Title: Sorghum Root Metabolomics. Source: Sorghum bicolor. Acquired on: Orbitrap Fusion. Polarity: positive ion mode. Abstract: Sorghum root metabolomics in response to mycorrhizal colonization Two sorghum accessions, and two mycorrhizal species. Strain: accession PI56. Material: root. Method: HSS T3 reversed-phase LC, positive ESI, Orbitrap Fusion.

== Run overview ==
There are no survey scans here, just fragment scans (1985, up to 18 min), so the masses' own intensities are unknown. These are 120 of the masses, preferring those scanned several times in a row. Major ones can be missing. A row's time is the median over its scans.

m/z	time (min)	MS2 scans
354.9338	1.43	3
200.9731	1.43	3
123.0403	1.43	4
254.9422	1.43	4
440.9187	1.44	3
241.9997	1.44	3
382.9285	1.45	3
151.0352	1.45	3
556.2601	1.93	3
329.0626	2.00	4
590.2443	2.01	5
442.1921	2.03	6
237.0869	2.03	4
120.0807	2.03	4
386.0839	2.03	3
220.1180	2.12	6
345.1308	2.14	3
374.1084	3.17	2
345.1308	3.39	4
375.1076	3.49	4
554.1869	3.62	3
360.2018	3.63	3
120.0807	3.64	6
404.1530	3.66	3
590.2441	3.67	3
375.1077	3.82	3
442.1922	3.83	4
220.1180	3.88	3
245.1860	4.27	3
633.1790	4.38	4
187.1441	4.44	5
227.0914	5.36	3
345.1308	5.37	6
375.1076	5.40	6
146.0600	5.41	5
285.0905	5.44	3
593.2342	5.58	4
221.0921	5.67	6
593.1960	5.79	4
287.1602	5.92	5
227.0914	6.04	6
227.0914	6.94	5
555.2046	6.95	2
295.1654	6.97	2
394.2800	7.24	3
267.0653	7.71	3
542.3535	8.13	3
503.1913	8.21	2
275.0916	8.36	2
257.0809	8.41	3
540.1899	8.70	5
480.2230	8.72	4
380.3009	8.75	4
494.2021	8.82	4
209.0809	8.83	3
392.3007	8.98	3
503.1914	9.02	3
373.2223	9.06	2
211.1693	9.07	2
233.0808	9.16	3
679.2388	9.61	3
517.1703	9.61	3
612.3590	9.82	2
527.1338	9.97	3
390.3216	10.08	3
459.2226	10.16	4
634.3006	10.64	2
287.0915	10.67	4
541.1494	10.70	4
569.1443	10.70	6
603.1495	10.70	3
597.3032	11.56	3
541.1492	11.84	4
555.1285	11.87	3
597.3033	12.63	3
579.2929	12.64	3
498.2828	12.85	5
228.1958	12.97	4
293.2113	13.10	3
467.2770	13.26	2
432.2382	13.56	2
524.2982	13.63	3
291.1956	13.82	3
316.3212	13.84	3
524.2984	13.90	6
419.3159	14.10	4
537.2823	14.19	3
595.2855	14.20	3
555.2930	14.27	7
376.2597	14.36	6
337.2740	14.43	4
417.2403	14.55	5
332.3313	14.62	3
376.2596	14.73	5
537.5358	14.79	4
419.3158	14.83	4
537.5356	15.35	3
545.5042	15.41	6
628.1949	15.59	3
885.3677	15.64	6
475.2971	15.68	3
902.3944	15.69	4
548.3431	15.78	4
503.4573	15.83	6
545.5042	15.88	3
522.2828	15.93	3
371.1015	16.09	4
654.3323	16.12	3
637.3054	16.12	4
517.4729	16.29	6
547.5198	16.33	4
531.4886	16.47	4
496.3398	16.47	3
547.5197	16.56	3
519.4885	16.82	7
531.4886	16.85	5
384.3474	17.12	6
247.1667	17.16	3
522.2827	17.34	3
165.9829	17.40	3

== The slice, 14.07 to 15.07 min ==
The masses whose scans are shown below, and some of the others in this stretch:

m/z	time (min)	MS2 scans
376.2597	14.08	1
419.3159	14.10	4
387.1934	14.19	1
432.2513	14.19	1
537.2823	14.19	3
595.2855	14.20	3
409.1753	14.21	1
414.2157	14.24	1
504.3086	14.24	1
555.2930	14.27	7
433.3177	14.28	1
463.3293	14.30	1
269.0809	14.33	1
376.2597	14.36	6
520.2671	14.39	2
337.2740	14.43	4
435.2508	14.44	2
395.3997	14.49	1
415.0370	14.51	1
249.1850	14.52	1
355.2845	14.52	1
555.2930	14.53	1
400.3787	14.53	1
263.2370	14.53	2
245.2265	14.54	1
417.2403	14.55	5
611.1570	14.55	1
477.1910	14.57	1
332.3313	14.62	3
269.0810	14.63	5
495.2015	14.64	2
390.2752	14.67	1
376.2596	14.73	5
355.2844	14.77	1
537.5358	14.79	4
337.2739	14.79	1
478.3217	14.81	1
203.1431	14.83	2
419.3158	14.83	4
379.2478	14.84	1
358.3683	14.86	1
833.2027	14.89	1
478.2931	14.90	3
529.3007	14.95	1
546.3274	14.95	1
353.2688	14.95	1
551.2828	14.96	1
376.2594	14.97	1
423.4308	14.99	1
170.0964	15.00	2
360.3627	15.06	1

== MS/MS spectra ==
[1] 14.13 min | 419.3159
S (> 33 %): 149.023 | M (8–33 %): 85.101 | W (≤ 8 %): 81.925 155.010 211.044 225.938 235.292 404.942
Likely formula C26H42O4 ([M+H]+, ion C26H43O4+). Class: Benzene and substituted derivatives.
Assigned peaks:
  149.023 = C8H5O3+
  85.101 = C6H13+

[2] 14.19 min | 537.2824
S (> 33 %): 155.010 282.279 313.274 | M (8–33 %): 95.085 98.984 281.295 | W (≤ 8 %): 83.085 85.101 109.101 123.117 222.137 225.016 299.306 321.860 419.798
A weak lead: LPI 16:0, C25H49O12P, [M+H-2H2O]+. Another ion of the same compound would help confirm this.
Assigned peaks:
  313.274 = C19H37O3+
  155.010 = C3H8O5P+
  123.117 = C9H15+
  109.101 = C8H13+
  98.984 = H4O4P+
  95.085 = C7H11+
  85.101 = C6H13+
  83.085 = C6H11+

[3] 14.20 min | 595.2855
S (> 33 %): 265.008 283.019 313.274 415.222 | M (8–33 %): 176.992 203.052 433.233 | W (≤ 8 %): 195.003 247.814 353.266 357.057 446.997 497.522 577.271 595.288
Likely the lipid LPI 16:0 (C25H49O12P, [M+Na]+).
Assigned peaks:
  595.288 = precursor
  433.233 = C21H38O7P+
  357.057 = C11H18O11P+
  353.266 = C19H38NaO4+
  313.274 = C19H37O3+
  283.019 = C6H13NaO9P+
  265.008 = C6H11NaO8P+
  203.052 = C6H12NaO6+
  195.003 = C3H9NaO6P+
  176.992 = C3H7NaO5P+

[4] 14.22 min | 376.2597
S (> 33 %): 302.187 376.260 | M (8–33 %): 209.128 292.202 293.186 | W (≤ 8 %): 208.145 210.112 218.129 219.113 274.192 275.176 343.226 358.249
Likely CC(C)(C)C(=O)Nc1cc(NC(=O)C(C)(C)C)cc(NC(=O)C(C)(C)C)c1 (C21H33N3O3, [M+H]+).
Candidates for C21H33N3O3 [M+H]+, with the chance of each:
  CC(C)(C)C(=O)Nc1cc(NC(=O)C(C)(C)C)cc(NC(=O)C(C)(C)C)c1 (0.75)
  something else (0.25)
Assigned peaks:
  376.260 = precursor
  302.187 = C19H26O3+•
  293.186 = C16H25N2O3+ (loss of C5H9N)
  275.176 = C16H23N2O2+ (*c1cc(NC(=O)C(C)(C)C)cc(NC(=O)C(C)(C)C)c1)
  219.113 = C12H15N2O2+
  218.129 = C12H16N3O+
  210.112 = C11H16NO3+
  209.128 = C11H17N2O2+

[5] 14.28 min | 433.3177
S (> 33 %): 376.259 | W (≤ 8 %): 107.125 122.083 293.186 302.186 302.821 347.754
Ranked ion formulas (unconfirmed): C24H41N4O3+ 0.48. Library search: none.

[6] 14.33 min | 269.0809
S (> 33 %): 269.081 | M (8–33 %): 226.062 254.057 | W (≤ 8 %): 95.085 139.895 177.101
Likely formula C16H12O4 ([M+H]+, ion C16H13O4+). Class: Flavonoids.
Candidates for C16H12O4 [M+H]+, with the chance of each:
  Trigraecum, COc1cc2c(=O)cc(-c3ccccc3)oc2cc1O (0.07)
  Tectochrysin, COc1cc(O)c2c(=O)cc(-c3ccccc3)oc2c1 (0.05)
  something else (0.88)
Assigned peaks:
  269.081 = precursor
  254.057 = C15H10O4+•
  226.062 = C14H10O3+•

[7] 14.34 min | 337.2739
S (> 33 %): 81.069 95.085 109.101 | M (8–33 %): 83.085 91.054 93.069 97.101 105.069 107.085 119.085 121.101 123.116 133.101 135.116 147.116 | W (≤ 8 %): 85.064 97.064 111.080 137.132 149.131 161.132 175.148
The ion is C21H37O3+.
Assigned peaks:
  175.148 = C13H19+
  161.132 = C12H17+
  149.131 = C11H17+
  147.116 = C11H15+
  137.132 = C10H17+
  135.116 = C10H15+
  133.101 = C10H13+
  123.116 = C9H15+
  121.101 = C9H13+
  119.085 = C9H11+
  111.080 = C7H11O+
  109.101 = C8H13+
  107.085 = C8H11+
  105.069 = C8H9+
  97.101 = C7H13+
  97.064 = C6H9O+
  95.085 = C7H11+
  93.069 = C7H9+
  91.054 = C7H7+
  83.085 = C6H11+
  81.069 = C6H9+

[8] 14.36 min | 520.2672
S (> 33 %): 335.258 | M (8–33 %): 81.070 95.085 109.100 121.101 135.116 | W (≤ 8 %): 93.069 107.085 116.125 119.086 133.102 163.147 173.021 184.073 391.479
The ion is C24H43NO9P+. Class: Glycerophospholipids.
Assigned peaks:
  335.258 = C21H35O3+
  184.073 = C5H15NO4P+
  173.021 = C3H10O6P+
  163.147 = C12H19+
  135.116 = C10H15+
  133.102 = C10H13+
  121.101 = C9H13+
  119.086 = C9H11+
  109.100 = C8H13+
  107.085 = C8H11+
  95.085 = C7H11+
  93.069 = C7H9+
  81.070 = C6H9+

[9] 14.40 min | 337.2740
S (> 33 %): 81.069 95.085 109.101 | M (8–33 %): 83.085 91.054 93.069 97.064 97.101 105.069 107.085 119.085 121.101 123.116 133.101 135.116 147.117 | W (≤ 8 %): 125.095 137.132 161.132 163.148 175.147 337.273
The ion is C21H37O3+.
Assigned peaks:
  337.273 = precursor
  175.147 = C13H19+
  163.148 = C12H19+
  161.132 = C12H17+
  147.117 = C11H15+
  137.132 = C10H17+
  135.116 = C10H15+
  133.101 = C10H13+
  123.116 = C9H15+
  121.101 = C9H13+
  119.085 = C9H11+
  109.101 = C8H13+
  107.085 = C8H11+
  105.069 = C8H9+
  97.101 = C7H13+
  97.064 = C6H9O+
  95.085 = C7H11+
  93.069 = C7H9+
  91.054 = C7H7+
  83.085 = C6H11+
  81.069 = C6H9+

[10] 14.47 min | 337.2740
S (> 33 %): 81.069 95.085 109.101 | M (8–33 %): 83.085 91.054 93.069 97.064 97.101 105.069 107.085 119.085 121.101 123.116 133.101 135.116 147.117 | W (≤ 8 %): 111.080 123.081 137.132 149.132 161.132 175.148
The ion is C21H37O3+.
Assigned peaks:
  175.148 = C13H19+
  161.132 = C12H17+
  149.132 = C11H17+
  147.117 = C11H15+
  137.132 = C10H17+
  135.116 = C10H15+
  133.101 = C10H13+
  123.116 = C9H15+
  123.081 = C8H11O+
  121.101 = C9H13+
  119.085 = C9H11+
  111.080 = C7H11O+
  109.101 = C8H13+
  107.085 = C8H11+
  105.069 = C8H9+
  97.101 = C7H13+
  97.064 = C6H9O+
  95.085 = C7H11+
  93.069 = C7H9+
  91.054 = C7H7+
  83.085 = C6H11+
  81.069 = C6H9+

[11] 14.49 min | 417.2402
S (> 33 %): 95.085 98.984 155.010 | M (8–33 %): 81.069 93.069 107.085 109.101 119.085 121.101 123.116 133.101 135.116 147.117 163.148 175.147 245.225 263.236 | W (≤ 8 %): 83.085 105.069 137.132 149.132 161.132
Best ion formula, uncertain: C21H38O6P+.
Candidates for C21H37O6P [M+H]+, with the chance of each:
  CPA(18:2(9Z,12Z)/0:0), CCCCCC=CCC=CCCCCCCCC(=O)OCC1COP(=O)(O)O1 (0.43)
  something else (0.57)
Assigned peaks:
  263.236 = C18H31O+
  245.225 = C18H29+
  175.147 = C13H19+
  163.148 = C12H19+
  161.132 = C12H17+
  155.010 = C3H8O5P+
  149.132 = C11H17+
  147.117 = C11H15+
  137.132 = C10H17+
  135.116 = C10H15+
  133.101 = C10H13+
  123.116 = C9H15+
  121.101 = C9H13+
  119.085 = C9H11+
  109.101 = C8H13+
  107.085 = C8H11+
  105.069 = C8H9+
  98.984 = H4O4P+
  95.085 = C7H11+
  93.069 = C7H9+
  83.085 = C6H11+
  81.069 = C6H9+

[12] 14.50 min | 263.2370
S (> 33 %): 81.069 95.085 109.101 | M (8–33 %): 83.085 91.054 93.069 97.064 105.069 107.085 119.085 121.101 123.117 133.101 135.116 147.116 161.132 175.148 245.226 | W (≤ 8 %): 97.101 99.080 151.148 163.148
The ion is C18H31O+. Class: Fatty Acyls.
Assigned peaks:
  245.226 = C18H29+ (loss of H2O)
  175.148 = C13H19+ (loss of C5H12O)
  163.148 = C12H19+
  161.132 = C12H17+
  151.148 = C11H19+
  147.116 = C11H15+
  135.116 = C10H15+
  133.101 = C10H13+
  123.117 = C9H15+
  121.101 = C9H13+
  119.085 = C9H11+
  109.101 = C8H13+
  107.085 = C8H11+
  105.069 = C8H9+
  99.080 = C6H11O+
  97.101 = C7H13+
  97.064 = C6H9O+
  95.085 = C7H11+
  93.069 = C7H9+
  91.054 = C7H7+
  83.085 = C6H11+
  81.069 = C6H9+

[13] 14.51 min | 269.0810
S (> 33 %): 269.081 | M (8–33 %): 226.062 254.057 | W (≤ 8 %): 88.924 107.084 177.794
Likely formula C16H12O4 ([M+H]+, ion C16H13O4+). Class: Flavonoids.
Candidates for C16H12O4 [M+H]+, with the chance of each:
  Tectochrysin, COc1cc(O)c2c(=O)cc(-c3ccccc3)oc2c1 (0.20)
  Trigraecum, COc1cc2c(=O)cc(-c3ccccc3)oc2cc1O (0.04)
  something else (0.76)
Assigned peaks:
  269.081 = precursor
  254.057 = C15H10O4+•
  226.062 = C14H10O3+•

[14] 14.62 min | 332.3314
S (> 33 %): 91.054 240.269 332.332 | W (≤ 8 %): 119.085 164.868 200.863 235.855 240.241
The ion is C23H42N+. Class: Benzene and substituted derivatives.
Assigned peaks:
  332.332 = precursor
  240.269 = C16H34N+ (loss of C7H8)
  119.085 = C9H11+
  91.054 = C7H7+

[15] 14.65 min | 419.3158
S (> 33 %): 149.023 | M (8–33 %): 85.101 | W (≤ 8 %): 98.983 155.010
Likely formula C26H42O4 ([M+H]+, ion C26H43O4+). Class: Benzene and substituted derivatives.
Assigned peaks:
  149.023 = C8H5O3+
  85.101 = C6H13+

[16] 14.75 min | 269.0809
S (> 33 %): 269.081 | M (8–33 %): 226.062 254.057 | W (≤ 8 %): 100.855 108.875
Likely formula C16H12O4 ([M+H]+, ion C16H13O4+). Class: Flavonoids.
Candidates for C16H12O4 [M+H]+, with the chance of each:
  Tectochrysin, COc1cc(O)c2c(=O)cc(-c3ccccc3)oc2c1 (0.27)
  Trigraecum, COc1cc2c(=O)cc(-c3ccccc3)oc2cc1O (0.04)
  something else (0.69)
Assigned peaks:
  269.081 = precursor
  254.057 = C15H10O4+•
  226.062 = C14H10O3+•

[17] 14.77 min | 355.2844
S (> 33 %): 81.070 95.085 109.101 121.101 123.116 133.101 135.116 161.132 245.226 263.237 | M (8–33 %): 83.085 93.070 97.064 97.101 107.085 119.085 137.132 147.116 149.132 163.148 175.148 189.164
The ion is C21H39O4+.
Assigned peaks:
  263.237 = C18H31O+ (loss of C3H8O3)
  245.226 = C18H29+
  189.164 = C14H21+
  175.148 = C13H19+
  163.148 = C12H19+
  161.132 = C12H17+
  149.132 = C11H17+
  147.116 = C11H15+
  137.132 = C10H17+
  135.116 = C10H15+
  133.101 = C10H13+
  123.116 = C9H15+
  121.101 = C9H13+
  119.085 = C9H11+
  109.101 = C8H13+
  107.085 = C8H11+
  97.101 = C7H13+
  97.064 = C6H9O+
  95.085 = C7H11+
  93.070 = C7H9+
  83.085 = C6H11+
  81.070 = C6H9+

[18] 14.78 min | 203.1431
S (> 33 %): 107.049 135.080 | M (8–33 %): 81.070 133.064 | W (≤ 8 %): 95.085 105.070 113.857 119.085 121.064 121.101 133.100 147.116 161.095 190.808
The ion is C14H19O+.
Assigned peaks:
  135.080 = C9H11O+ (loss of C5H8)
  133.064 = C9H9O+ (loss of C5H10)
  121.064 = C8H9O+ (loss of C6H10)
  119.085 = C9H11+ (loss of C5H8O)
  107.049 = C7H7O+ (loss of C7H12)
  105.070 = C8H9+ (loss of C6H10O)
  95.085 = C7H11+
  81.070 = C6H9+

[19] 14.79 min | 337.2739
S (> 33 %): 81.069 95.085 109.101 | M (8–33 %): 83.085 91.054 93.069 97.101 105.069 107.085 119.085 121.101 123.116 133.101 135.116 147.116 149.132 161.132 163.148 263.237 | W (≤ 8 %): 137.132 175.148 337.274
The ion is C21H37O3+.
Assigned peaks:
  337.274 = precursor
  263.237 = C18H31O+ (loss of C3H6O2)
  175.148 = C13H19+
  163.148 = C12H19+
  161.132 = C12H17+
  149.132 = C11H17+
  147.116 = C11H15+
  137.132 = C10H17+
  135.116 = C10H15+
  133.101 = C10H13+
  123.116 = C9H15+
  121.101 = C9H13+
  119.085 = C9H11+
  109.101 = C8H13+
  107.085 = C8H11+
  105.069 = C8H9+
  97.101 = C7H13+
  95.085 = C7H11+
  93.069 = C7H9+
  91.054 = C7H7+
  83.085 = C6H11+
  81.069 = C6H9+

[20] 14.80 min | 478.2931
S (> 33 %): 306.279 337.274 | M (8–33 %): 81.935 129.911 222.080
Fragments are those of a lysophosphatidylethanolamine. Mass fits LPE 18:2, C23H44NO7P, as [M+H]+. Double-bond position and branching are not determined.
Assigned peaks:
  306.279 = C20H36NO+

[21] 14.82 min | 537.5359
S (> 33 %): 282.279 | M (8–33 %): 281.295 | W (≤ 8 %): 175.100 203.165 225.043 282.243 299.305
Likely N-[2-(hexadecanoylamino)ethyl]hexadecanamide, CCCCCCCCCCCCCCCC(=O)NCCNC(=O)CCCCCCCCCCCCCCC or a close isomer (C34H68N2O2, [M+H]+). Class: Fatty Acyls.
Assigned peaks:
  299.305 = C18H39N2O+
  282.279 = C18H36NO+
  281.295 = C18H37N2+

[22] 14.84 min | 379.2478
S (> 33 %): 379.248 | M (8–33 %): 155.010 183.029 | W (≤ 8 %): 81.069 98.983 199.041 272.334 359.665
The ion is C22H35O5+. A better scan would help confirm this.

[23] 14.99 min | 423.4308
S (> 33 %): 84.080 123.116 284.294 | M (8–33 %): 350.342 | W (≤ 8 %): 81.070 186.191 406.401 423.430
Likely N-(2,2,6,6-tetramethylpiperidin-4-yl)octadecanamide, CCCCCCCCCCCCCCCCCC(=O)NC1CC(C)(C)NC(C)(C)C1 or a close isomer (C27H54N2O, [M+H]+). Class: Fatty Acyls.
Assigned peaks:
  423.430 = precursor
  284.294 = C18H38NO+
  123.116 = C9H15+
  84.080 = C5H10N+
  81.070 = C6H9+

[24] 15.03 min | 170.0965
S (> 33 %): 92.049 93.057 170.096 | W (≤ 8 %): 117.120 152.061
The ion is C12H12N+. Class: Benzene and substituted derivatives.
Assigned peaks:
  170.096 = precursor
  93.057 = C6H7N+•
  92.049 = C6H6N+ (loss of C6H6)

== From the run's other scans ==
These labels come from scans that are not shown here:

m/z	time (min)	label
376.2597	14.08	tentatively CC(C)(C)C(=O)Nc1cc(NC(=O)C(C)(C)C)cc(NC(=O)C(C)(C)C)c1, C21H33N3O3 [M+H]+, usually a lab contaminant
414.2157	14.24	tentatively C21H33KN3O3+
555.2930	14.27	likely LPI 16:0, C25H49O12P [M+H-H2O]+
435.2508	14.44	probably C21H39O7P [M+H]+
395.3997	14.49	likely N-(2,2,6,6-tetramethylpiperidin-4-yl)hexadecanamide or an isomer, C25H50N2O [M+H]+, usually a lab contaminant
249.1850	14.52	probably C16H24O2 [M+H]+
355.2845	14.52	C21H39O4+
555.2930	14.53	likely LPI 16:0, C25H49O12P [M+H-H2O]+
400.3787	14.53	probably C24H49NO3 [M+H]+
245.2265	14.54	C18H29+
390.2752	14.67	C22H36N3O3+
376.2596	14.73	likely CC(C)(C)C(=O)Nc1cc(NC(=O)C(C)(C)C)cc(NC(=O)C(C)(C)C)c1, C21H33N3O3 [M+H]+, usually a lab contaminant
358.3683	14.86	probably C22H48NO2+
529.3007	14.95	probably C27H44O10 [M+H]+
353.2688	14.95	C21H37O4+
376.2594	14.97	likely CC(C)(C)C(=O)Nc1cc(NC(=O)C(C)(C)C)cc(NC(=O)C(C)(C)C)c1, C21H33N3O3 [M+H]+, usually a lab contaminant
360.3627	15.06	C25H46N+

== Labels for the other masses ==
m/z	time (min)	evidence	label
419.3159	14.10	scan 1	probably C26H42O4 [M+H]+
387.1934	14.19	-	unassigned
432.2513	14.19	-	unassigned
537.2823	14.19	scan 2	tentatively LPI 16:0, C25H49O12P [M+H-2H2O]+
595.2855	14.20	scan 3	likely LPI 16:0, C25H49O12P [M+Na]+
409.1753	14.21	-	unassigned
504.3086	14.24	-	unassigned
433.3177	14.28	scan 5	unassigned
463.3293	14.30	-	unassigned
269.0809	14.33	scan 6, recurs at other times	probably C16H12O4 [M+H]+ (perhaps background, or a peak's tail)
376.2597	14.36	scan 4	likely CC(C)(C)C(=O)Nc1cc(NC(=O)C(C)(C)C)cc(NC(=O)C(C)(C)C)c1, C21H33N3O3 [M+H]+, usually a lab contaminant
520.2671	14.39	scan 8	C24H43NO9P+
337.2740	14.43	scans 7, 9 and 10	C21H37O3+
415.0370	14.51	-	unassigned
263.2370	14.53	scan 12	C18H31O+
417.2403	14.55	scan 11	tentatively C21H38O6P+
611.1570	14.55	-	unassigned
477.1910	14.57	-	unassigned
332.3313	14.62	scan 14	C23H42N+
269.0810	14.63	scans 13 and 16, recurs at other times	probably C16H12O4 [M+H]+ (perhaps background, or a peak's tail)
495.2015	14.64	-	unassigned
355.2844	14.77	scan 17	C21H39O4+
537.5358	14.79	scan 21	likely N-[2-(hexadecanoylamino)ethyl]hexadecanamide or an isomer, C34H68N2O2 [M+H]+, usually a lab contaminant
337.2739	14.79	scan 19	C21H37O3+
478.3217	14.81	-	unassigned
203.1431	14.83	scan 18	C14H19O+
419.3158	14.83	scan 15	probably C26H42O4 [M+H]+
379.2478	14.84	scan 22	probably C22H35O5+
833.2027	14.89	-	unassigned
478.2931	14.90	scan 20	LPE 18:2, C23H44NO7P [M+H]+
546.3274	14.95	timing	probably [M+NH4]+ of the molecule that gives 529.3007 (C27H44O10)
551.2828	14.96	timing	probably [M+Na]+ of the molecule that gives 529.3007 (C27H44O10)
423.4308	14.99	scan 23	likely N-(2,2,6,6-tetramethylpiperidin-4-yl)octadecanamide or an isomer, C27H54N2O [M+H]+, usually a lab contaminant
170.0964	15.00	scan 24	C12H12N+

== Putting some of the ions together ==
- At 14.95 min, 3 masses probably come from one molecule, C27H44O10: 529.3007 [M+H]+, 551.2828 [M+Na]+ and 546.3274 [M+NH4]+.